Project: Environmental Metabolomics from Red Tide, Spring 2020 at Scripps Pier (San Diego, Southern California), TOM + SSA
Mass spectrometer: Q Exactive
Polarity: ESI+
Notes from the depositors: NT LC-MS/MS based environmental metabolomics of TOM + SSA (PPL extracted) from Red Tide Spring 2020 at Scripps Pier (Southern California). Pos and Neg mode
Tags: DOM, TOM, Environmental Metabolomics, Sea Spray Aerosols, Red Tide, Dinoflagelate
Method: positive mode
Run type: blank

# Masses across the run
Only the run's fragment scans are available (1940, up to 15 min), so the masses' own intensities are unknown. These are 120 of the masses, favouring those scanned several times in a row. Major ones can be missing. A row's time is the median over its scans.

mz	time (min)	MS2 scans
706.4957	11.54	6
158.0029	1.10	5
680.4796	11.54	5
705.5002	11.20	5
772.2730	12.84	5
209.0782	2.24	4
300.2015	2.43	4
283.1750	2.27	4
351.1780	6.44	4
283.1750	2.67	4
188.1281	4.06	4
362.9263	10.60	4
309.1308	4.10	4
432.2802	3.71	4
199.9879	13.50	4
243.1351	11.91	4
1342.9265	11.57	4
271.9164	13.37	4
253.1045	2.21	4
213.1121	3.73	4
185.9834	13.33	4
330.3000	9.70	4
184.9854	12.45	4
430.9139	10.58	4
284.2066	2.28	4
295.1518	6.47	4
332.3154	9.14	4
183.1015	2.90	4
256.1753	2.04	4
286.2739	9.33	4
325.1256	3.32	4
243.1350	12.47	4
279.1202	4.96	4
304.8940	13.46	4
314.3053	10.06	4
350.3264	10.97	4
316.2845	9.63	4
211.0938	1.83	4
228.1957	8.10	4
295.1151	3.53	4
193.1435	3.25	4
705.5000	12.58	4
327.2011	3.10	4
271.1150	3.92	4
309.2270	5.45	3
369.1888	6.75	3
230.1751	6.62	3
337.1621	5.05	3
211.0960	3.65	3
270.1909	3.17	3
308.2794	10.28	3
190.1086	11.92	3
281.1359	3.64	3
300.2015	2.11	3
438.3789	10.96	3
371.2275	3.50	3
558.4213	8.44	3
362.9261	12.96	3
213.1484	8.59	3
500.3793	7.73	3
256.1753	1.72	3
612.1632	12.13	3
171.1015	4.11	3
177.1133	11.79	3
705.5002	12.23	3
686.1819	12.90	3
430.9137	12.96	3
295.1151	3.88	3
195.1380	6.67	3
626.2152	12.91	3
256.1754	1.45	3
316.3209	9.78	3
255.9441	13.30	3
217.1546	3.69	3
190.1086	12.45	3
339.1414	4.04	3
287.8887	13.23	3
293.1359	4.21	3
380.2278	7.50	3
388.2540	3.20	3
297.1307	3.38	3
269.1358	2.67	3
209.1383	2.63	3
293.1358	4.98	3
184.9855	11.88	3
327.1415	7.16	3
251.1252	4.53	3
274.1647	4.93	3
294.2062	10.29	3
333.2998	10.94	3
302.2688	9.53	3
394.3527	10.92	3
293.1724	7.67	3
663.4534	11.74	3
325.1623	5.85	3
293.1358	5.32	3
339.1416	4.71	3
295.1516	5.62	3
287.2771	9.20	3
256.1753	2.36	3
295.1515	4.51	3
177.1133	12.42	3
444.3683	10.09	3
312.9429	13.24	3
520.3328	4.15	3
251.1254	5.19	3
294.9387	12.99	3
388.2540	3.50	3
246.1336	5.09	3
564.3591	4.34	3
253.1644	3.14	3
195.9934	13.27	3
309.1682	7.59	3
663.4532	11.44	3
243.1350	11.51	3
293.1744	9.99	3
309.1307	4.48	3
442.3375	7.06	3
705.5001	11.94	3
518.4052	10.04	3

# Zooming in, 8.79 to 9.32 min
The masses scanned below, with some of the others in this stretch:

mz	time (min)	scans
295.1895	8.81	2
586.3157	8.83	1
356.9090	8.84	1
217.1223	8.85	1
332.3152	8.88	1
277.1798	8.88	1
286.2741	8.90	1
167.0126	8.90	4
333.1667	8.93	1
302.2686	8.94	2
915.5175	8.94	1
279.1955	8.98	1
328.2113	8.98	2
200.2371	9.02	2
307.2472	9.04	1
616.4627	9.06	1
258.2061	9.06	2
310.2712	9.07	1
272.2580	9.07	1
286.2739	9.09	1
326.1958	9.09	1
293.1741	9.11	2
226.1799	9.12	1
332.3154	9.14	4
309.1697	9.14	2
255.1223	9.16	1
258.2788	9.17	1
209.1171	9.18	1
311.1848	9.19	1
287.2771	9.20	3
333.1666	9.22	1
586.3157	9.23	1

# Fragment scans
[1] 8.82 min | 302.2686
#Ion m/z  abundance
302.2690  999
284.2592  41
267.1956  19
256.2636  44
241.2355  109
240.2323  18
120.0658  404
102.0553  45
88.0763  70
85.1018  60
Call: Ion C17H36NO3+, likely [M+H]+ of C17H35NO3; structure open. Likely class: Carboxylic acids and derivatives.
Structure candidates for C17H35NO3 [M+H]+, most likely first:
  CCCCCCCCCCCCCNC(C(=O)O)C(C)O 0.10
  something else 0.90
Fragment ions:
  85.1018 C6H13+
  88.0763 C4H10NO+
  102.0553 C4H8NO2+
  120.0658 C4H10NO3+
  240.2323 C15H30NO+ (C2H6O2 lost)
  256.2636 C16H34NO+ (CH2O2 lost)
  284.2592 C17H34NO2+ (H2O lost)
  302.2690 C17H36NO3+ (precursor)

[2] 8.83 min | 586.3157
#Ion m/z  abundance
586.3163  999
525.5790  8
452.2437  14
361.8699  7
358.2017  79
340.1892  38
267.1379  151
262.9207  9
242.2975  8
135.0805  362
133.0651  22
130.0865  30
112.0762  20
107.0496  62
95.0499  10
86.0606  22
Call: Ion C36H44NO6+, likely [M+H]+ of C36H43NO6; structure open. Likely class: Benzene and substituted derivatives.
Structure candidates for C36H43NO6 [M+H]+, most likely first:
  CC(C)(c1ccc(O)cc1)c1ccc(OCC(O)CNCC(O)COc2ccc(C(C)(C)c3ccc(O)cc3)cc2)cc1 (in silico) 0.18
  something else 0.82
Fragment ions:
  86.0606 C4H8NO+
  107.0496 C7H7O+
  112.0762 C6H10NO+
  130.0865 C6H12NO2+
  133.0651 C9H9O+
  135.0805 C9H11O+
  267.1379 C18H19O2+
  340.1892 C18H28O6+•
  358.2017 C21H28NO4+
  586.3163 C36H44NO6+ (precursor)

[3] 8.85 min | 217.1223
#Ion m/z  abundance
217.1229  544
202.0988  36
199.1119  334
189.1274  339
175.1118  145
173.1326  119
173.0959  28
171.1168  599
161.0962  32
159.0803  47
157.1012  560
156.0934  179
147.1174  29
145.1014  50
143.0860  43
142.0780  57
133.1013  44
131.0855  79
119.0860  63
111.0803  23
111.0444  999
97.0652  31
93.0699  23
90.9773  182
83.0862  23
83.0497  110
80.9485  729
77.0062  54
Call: Ion formula C14H17O2+; adduct and structure open.
Fragment ions:
  83.0497 C5H7O+
  111.0444 C6H7O2+
  119.0860 C9H11+ (C5H6O2 lost)
  131.0855 C10H11+ (C4H6O2 lost)
  133.1013 C10H13+ (C4H4O2 lost)
  143.0860 C11H11+ (C3H6O2 lost)
  145.1014 C11H13+ (C3H4O2 lost)
  156.0934 C12H12+•
  157.1012 C12H13+ (C2H4O2 lost)
  159.0803 C11H11O+ (C3H6O lost)
  171.1168 C13H15+ (CH2O2 lost)
  173.1326 C13H17+ (CO2 lost)
  175.1118 C12H15O+ (C2H2O lost)
  189.1274 C13H17O+ (CO lost)
  199.1119 C14H15O+ (H2O lost)
  217.1229 C14H17O2+ (precursor)

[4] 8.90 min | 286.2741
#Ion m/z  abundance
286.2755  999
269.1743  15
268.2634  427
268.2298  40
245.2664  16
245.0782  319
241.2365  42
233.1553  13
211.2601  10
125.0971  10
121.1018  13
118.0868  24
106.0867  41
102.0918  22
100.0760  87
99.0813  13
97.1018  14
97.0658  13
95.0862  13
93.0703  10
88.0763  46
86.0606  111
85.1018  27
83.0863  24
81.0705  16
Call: Ion formula C17H36NO2+; adduct and structure open.
Fragment ions:
  83.0863 C6H11+
  85.1018 C6H13+
  86.0606 C4H8NO+
  88.0763 C4H10NO+
  100.0760 C5H10NO+
  102.0918 C5H12NO+
  106.0867 C4H12NO2+
  118.0868 C5H12NO2+
  268.2634 C17H34NO+ (H2O lost)
  286.2755 C17H36NO2+ (precursor)

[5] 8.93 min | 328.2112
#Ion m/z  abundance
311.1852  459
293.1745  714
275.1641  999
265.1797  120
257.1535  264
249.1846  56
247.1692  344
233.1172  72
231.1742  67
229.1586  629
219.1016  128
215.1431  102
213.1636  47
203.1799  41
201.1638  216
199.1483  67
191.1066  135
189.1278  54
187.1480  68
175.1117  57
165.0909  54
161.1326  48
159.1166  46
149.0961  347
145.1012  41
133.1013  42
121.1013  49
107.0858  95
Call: Ion C17H30NO5+, likely [M+NH4]+ of C17H26O5; structure open.
Fragment ions:
  107.0858 C8H11+
  121.1013 C9H13+
  133.1013 C10H13+
  145.1012 C11H13+
  149.0961 C10H13O+
  159.1166 C12H15+
  161.1326 C12H17+
  165.0909 C10H13O2+
  175.1117 C12H15O+
  187.1480 C14H19+
  199.1483 C15H19+
  201.1638 C15H21+
  203.1799 C15H23+
  213.1636 C16H21+
  215.1431 C15H19O+
  229.1586 C16H21O+
  231.1742 C16H23O+
  233.1172 C14H17O3+
  247.1692 C16H23O2+
  257.1535 C17H21O2+
  275.1641 C17H23O3+ (2 H2O + NH3 lost)
  311.1852 C17H27O5+ (NH3 lost)

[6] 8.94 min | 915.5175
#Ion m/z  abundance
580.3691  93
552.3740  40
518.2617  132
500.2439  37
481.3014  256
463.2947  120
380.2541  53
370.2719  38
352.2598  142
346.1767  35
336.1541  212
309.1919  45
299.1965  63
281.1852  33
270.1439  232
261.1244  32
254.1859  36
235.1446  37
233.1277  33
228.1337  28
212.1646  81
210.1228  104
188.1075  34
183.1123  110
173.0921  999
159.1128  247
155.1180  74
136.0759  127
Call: Low-mass fragments fit 173.0921 C7H13N2O3+, 155.1180 C8H15N2O+, 136.0759 C8H10NO+.

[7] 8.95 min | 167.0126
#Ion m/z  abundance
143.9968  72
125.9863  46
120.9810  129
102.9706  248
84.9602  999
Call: Reads as inorganic or metal-containing ion.

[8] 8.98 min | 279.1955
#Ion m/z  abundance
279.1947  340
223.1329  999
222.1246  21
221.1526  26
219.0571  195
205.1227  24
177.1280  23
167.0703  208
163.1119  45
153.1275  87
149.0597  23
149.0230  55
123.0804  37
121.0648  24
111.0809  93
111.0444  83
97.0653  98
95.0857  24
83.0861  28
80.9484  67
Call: Ion formula C17H27O3+; adduct and structure open.
Fragment ions:
  97.0653 C6H9O+
  111.0444 C6H7O2+
  111.0809 C7H11O+
  153.1275 C10H17O+
  163.1119 C11H15O+
  167.0703 C9H11O3+
  223.1329 C13H19O3+ (C4H8 lost)
  279.1947 C17H27O3+ (precursor)

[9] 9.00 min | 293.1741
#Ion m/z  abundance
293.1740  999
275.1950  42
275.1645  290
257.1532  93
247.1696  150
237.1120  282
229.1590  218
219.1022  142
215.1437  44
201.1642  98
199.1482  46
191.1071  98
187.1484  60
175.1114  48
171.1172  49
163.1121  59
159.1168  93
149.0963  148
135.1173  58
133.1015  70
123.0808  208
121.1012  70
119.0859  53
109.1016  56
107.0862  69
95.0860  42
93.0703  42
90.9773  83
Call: Ion formula C17H25O4+; adduct and structure open.
Fragment ions:
  93.0703 C7H9+
  95.0860 C7H11+
  107.0862 C8H11+
  109.1016 C8H13+
  119.0859 C9H11+
  121.1012 C9H13+
  123.0808 C8H11O+
  133.1015 C10H13+
  135.1173 C10H15+
  149.0963 C10H13O+
  159.1168 C12H15+
  163.1121 C11H15O+
  171.1172 C13H15+
  175.1114 C12H15O+
  187.1484 C14H19+
  191.1071 C12H15O2+
  199.1482 C15H19+ (C2H6O4 lost)
  201.1642 C15H21+ (C2H4O4 lost)
  215.1437 C15H19O+ (C2H6O3 lost)
  219.1022 C13H15O3+ (C4H10O lost)
  229.1590 C16H21O+ (CH2O2 + H2O lost)
  237.1120 C13H17O4+ (C4H8 lost)
  247.1696 C16H23O2+ (CH2O2 lost)
  275.1645 C17H23O3+ (H2O lost)
  293.1740 C17H25O4+ (precursor)

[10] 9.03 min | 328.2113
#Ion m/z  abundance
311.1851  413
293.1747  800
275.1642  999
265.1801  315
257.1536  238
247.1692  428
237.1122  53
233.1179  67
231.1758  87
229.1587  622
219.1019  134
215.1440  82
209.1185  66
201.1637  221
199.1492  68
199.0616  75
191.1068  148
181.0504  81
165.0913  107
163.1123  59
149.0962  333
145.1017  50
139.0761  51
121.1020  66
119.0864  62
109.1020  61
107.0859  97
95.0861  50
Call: Level 3: related to the [M+NH4]+ ion of Isolactarorufin, CC1(C)CC2C(C1)C(C)(O)C13CC1(COC3=O)C2O, with +C2H4O (+44.0262 Da). So [M+NH4]+ of C17H26O5. The scaffold is a hypothesis.
Fragment ions:
  95.0861 C7H11+
  107.0859 C8H11+
  119.0864 C9H11+
  121.1020 C9H13+
  139.0761 C8H11O2+
  145.1017 C11H13+
  149.0962 C10H13O+
  163.1123 C11H15O+
  165.0913 C10H13O2+
  215.1440 C15H19O+
  229.1587 C16H21O+
  247.1692 C16H23O2+
  257.1536 C17H21O2+
  265.1801 C16H25O3+ (CH5NO2 lost)
  275.1642 C17H23O3+ (2 H2O + NH3 lost)
  293.1747 C17H25O4+ (H2O + NH3 lost)

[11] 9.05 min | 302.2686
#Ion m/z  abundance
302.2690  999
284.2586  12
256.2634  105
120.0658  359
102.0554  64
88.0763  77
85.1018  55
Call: Ion C17H36NO3+, likely [M+H]+ of C17H35NO3; structure open. Likely class: Carboxylic acids and derivatives.
Structure candidates for C17H35NO3 [M+H]+, most likely first:
  CCCCCCCCCCCCCNC(C(=O)O)C(C)O 0.10
  something else 0.90
Fragment ions:
  85.1018 C6H13+
  88.0763 C4H10NO+
  102.0554 C4H8NO2+
  120.0658 C4H10NO3+
  256.2634 C16H34NO+ (CH2O2 lost)
  302.2690 C17H36NO3+ (precursor)

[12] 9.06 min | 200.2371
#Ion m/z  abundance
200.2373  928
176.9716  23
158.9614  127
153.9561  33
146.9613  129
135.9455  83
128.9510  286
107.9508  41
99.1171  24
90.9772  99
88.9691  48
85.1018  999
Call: Ion formula C13H30N+; adduct and structure open. Likely class: Organonitrogen compounds.
Fragment ions:
  85.1018 C6H13+
  200.2373 C13H30N+ (precursor)

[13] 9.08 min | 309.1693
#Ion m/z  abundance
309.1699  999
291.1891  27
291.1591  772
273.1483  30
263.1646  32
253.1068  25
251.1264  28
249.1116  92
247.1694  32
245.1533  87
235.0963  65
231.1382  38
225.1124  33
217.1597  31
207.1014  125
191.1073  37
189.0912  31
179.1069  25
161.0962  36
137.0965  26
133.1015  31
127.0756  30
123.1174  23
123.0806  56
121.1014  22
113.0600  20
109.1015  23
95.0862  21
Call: Ion C17H25O5+, likely [M+H]+ of C17H24O5; structure open.
Fragment ions:
  123.0806 C8H11O+
  133.1015 C10H13+
  161.0962 C11H13O+
  191.1073 C12H15O2+
  207.1014 C12H15O3+
  225.1124 C12H17O4+ (C5H8O lost)
  231.1382 C15H19O2+ (C2H6O3 lost)
  235.0963 C13H15O4+ (C4H10O lost)
  247.1694 C16H23O2+ (CH2O3 lost)
  263.1646 C16H23O3+ (CH2O2 lost)
  291.1591 C17H23O4+ (H2O lost)
  309.1699 C17H25O5+ (precursor)

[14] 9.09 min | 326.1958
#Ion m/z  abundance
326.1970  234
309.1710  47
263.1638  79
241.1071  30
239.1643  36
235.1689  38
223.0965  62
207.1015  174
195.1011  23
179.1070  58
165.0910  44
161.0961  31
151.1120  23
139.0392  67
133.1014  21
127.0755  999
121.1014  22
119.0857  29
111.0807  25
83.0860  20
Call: Appears at about the same time as scan 13, and together they fit one molecule, C17H24O5, as [M+H]+ there and [M+NH4]+ here. The ion is then C17H28NO5+.
Fragment ions:
  127.0755 C7H11O2+
  139.0392 C7H7O3+
  165.0910 C10H13O2+
  179.1070 C11H15O2+
  207.1015 C12H15O3+
  223.0965 C12H15O4+
  309.1710 C17H25O5+ (NH3 lost)
  326.1970 C17H28NO5+ (precursor)

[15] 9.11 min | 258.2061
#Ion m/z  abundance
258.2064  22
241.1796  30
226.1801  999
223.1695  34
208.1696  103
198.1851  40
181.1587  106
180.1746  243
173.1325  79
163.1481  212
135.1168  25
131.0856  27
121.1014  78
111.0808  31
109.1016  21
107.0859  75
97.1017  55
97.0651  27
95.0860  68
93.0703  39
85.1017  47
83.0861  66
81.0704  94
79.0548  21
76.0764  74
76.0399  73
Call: Ion formula C14H28NO3+; adduct and structure open. Likely class: Fatty Acyls.
Fragment ions:
  76.0399 C2H6NO2+
  76.0764 C3H10NO+
  81.0704 C6H9+
  83.0861 C6H11+
  85.1017 C6H13+
  95.0860 C7H11+
  97.1017 C7H13+
  107.0859 C8H11+
  121.1014 C9H13+
  163.1481 C12H19+
  173.1325 C13H17+
  180.1746 C12H22N+ (C2H6O3 lost)
  181.1587 C12H21O+ (C2H7NO2 lost)
  198.1851 C12H24NO+ (C2H4O2 lost)
  208.1696 C13H22NO+
  226.1801 C13H24NO2+ (CH4O lost)
  258.2064 C14H28NO3+ (precursor)

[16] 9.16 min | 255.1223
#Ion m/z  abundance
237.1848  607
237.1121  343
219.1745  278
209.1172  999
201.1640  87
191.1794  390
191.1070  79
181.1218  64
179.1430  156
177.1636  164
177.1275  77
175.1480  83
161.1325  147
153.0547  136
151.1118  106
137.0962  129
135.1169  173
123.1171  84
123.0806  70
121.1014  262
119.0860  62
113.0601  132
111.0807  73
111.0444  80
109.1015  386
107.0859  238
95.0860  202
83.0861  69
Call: Ion formula C13H19O5+; adduct and structure open.
Fragment ions:
  83.0861 C6H11+
  95.0860 C7H11+
  107.0859 C8H11+
  109.1015 C8H13+
  111.0444 C6H7O2+
  111.0807 C7H11O+
  113.0601 C6H9O2+
  119.0860 C9H11+
  121.1014 C9H13+
  123.0806 C8H11O+
  123.1171 C9H15+
  135.1169 C10H15+
  137.0962 C9H13O+
  151.1118 C10H15O+
  153.0547 C8H9O3+
  177.1275 C12H17O+ (CH2O4 lost)
  191.1070 C12H15O2+ (CH2O2 + H2O lost)
  209.1172 C12H17O3+ (CH2O2 lost)
  237.1121 C13H17O4+ (H2O lost)

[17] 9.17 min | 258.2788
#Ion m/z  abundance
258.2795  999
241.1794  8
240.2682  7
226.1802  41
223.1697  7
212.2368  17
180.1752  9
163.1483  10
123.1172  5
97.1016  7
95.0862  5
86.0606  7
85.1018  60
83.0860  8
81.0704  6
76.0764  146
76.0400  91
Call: Ion C16H36NO+, likely [M+H]+ of C16H35NO; structure open.
Fragment ions:
  76.0764 C3H10NO+
  81.0704 C6H9+
  83.0860 C6H11+
  85.1018 C6H13+
  97.1016 C7H13+
  258.2795 C16H36NO+ (precursor)

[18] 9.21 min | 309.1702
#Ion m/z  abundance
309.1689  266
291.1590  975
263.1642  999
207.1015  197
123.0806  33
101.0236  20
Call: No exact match. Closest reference: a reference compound, CC(C(=O)O)=C1CCC2(C)CCC(O)C(C)C2C1=O ([M+H]+ 267.1591), shifted by +42.0106 (+C2H2O). Formula C17H24O5, [M+H]+. The formula is firmer than the structure.
Fragment ions:
  123.0806 C8H11O+
  263.1642 C16H23O3+ (CH2O2 lost)
  291.1590 C17H23O4+ (H2O lost)
  309.1689 C17H25O5+ (precursor)

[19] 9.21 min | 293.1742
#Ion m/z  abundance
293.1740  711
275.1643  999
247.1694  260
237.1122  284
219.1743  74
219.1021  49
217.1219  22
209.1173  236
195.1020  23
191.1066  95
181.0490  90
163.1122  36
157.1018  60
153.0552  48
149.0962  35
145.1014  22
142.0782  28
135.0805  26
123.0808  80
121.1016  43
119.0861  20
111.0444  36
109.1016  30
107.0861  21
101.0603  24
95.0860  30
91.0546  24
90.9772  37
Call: Ion C17H25O4+, likely [M+H]+ of C17H24O4; structure open.
Fragment ions:
  121.1016 C9H13+
  123.0808 C8H11O+
  153.0552 C8H9O3+
  157.1018 C12H13+
  191.1066 C12H15O2+
  209.1173 C12H17O3+ (C5H8O lost)
  219.1021 C13H15O3+ (C4H10O lost)
  219.1743 C15H23O+ (C2H2O3 lost)
  237.1122 C13H17O4+ (C4H8 lost)
  247.1694 C16H23O2+ (CH2O2 lost)
  275.1643 C17H23O3+ (H2O lost)
  293.1740 C17H25O4+ (precursor)

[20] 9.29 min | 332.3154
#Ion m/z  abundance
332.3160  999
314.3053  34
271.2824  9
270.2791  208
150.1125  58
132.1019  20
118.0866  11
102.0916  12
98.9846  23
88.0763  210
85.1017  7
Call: Ion C19H42NO3+, likely [M+H]+ of C19H41NO3; structure open. Likely class: Organonitrogen compounds.
Structure candidates, most likely first:
  CCCCCCCCCCCCCN(CCO)CCOCCO as [M+H]+ (in silico) 0.19
  tris(2-hydroxyethyl)-tridecylazanium, CCCCCCCCCCCCC[N+](CCO)(CCO)CCO as [M]+ 0.08
  something else 0.73
Fragment ions:
  88.0763 C4H10NO+
  102.0916 C5H12NO+
  118.0866 C5H12NO2+
  132.1019 C6H14NO2+
  150.1125 C6H16NO3+
  270.2791 C17H36NO+ (C2H6O2 lost)
  314.3053 C19H40NO2+ (H2O lost)
  332.3160 C19H42NO3+ (precursor)

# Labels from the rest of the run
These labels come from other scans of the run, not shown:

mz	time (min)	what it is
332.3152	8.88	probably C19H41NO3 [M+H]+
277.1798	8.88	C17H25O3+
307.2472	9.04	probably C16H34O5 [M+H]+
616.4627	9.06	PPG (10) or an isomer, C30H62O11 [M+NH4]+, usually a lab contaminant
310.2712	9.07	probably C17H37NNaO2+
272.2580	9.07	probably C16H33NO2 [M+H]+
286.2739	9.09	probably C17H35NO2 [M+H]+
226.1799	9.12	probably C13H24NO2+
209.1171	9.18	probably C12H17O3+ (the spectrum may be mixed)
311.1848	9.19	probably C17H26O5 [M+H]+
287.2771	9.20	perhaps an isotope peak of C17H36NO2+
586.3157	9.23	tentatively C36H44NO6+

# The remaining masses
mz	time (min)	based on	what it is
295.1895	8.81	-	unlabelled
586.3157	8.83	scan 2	probably C36H43NO6 [M+H]+
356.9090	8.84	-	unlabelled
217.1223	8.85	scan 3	C14H17O2+
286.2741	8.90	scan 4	C17H36NO2+
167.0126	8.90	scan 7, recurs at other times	probably an inorganic or metal-containing ion (perhaps background, or a peak's tail)
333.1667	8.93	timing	probably [M+Na]+ of the molecule that gives 328.2113 (C17H26O5)
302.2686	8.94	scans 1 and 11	probably C17H35NO3 [M+H]+
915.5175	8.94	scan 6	unlabelled
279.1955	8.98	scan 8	C17H27O3+
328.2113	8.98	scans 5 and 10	probably C17H26O5 [M+NH4]+
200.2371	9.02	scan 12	C13H30N+
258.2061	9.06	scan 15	C14H28NO3+
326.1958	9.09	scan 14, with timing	probably [M+NH4]+ of the molecule that gives 309.1697 (C17H24O5)
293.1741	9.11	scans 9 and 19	probably C17H24O4 [M+H]+
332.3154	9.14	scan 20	probably C19H41NO3 [M+H]+
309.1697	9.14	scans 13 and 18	probably C17H24O5 [M+H]+
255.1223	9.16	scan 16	C13H19O5+
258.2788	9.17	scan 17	probably C16H35NO [M+H]+
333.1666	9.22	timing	probably [M+Na]+ of the molecule that gives 311.1848 (C17H26O5)

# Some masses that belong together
- At 8.98 min, 2 masses probably come from one molecule, C17H26O5: 328.2113 [M+NH4]+ and 333.1667 [M+Na]+.
- At 9.14 min, 2 masses probably come from one molecule, C17H24O5: 309.1697 [M+H]+ and 326.1958 [M+NH4]+.
- At 9.19 min, 2 masses probably come from one molecule, C17H26O5: 311.1848 [M+H]+ and 333.1666 [M+Na]+.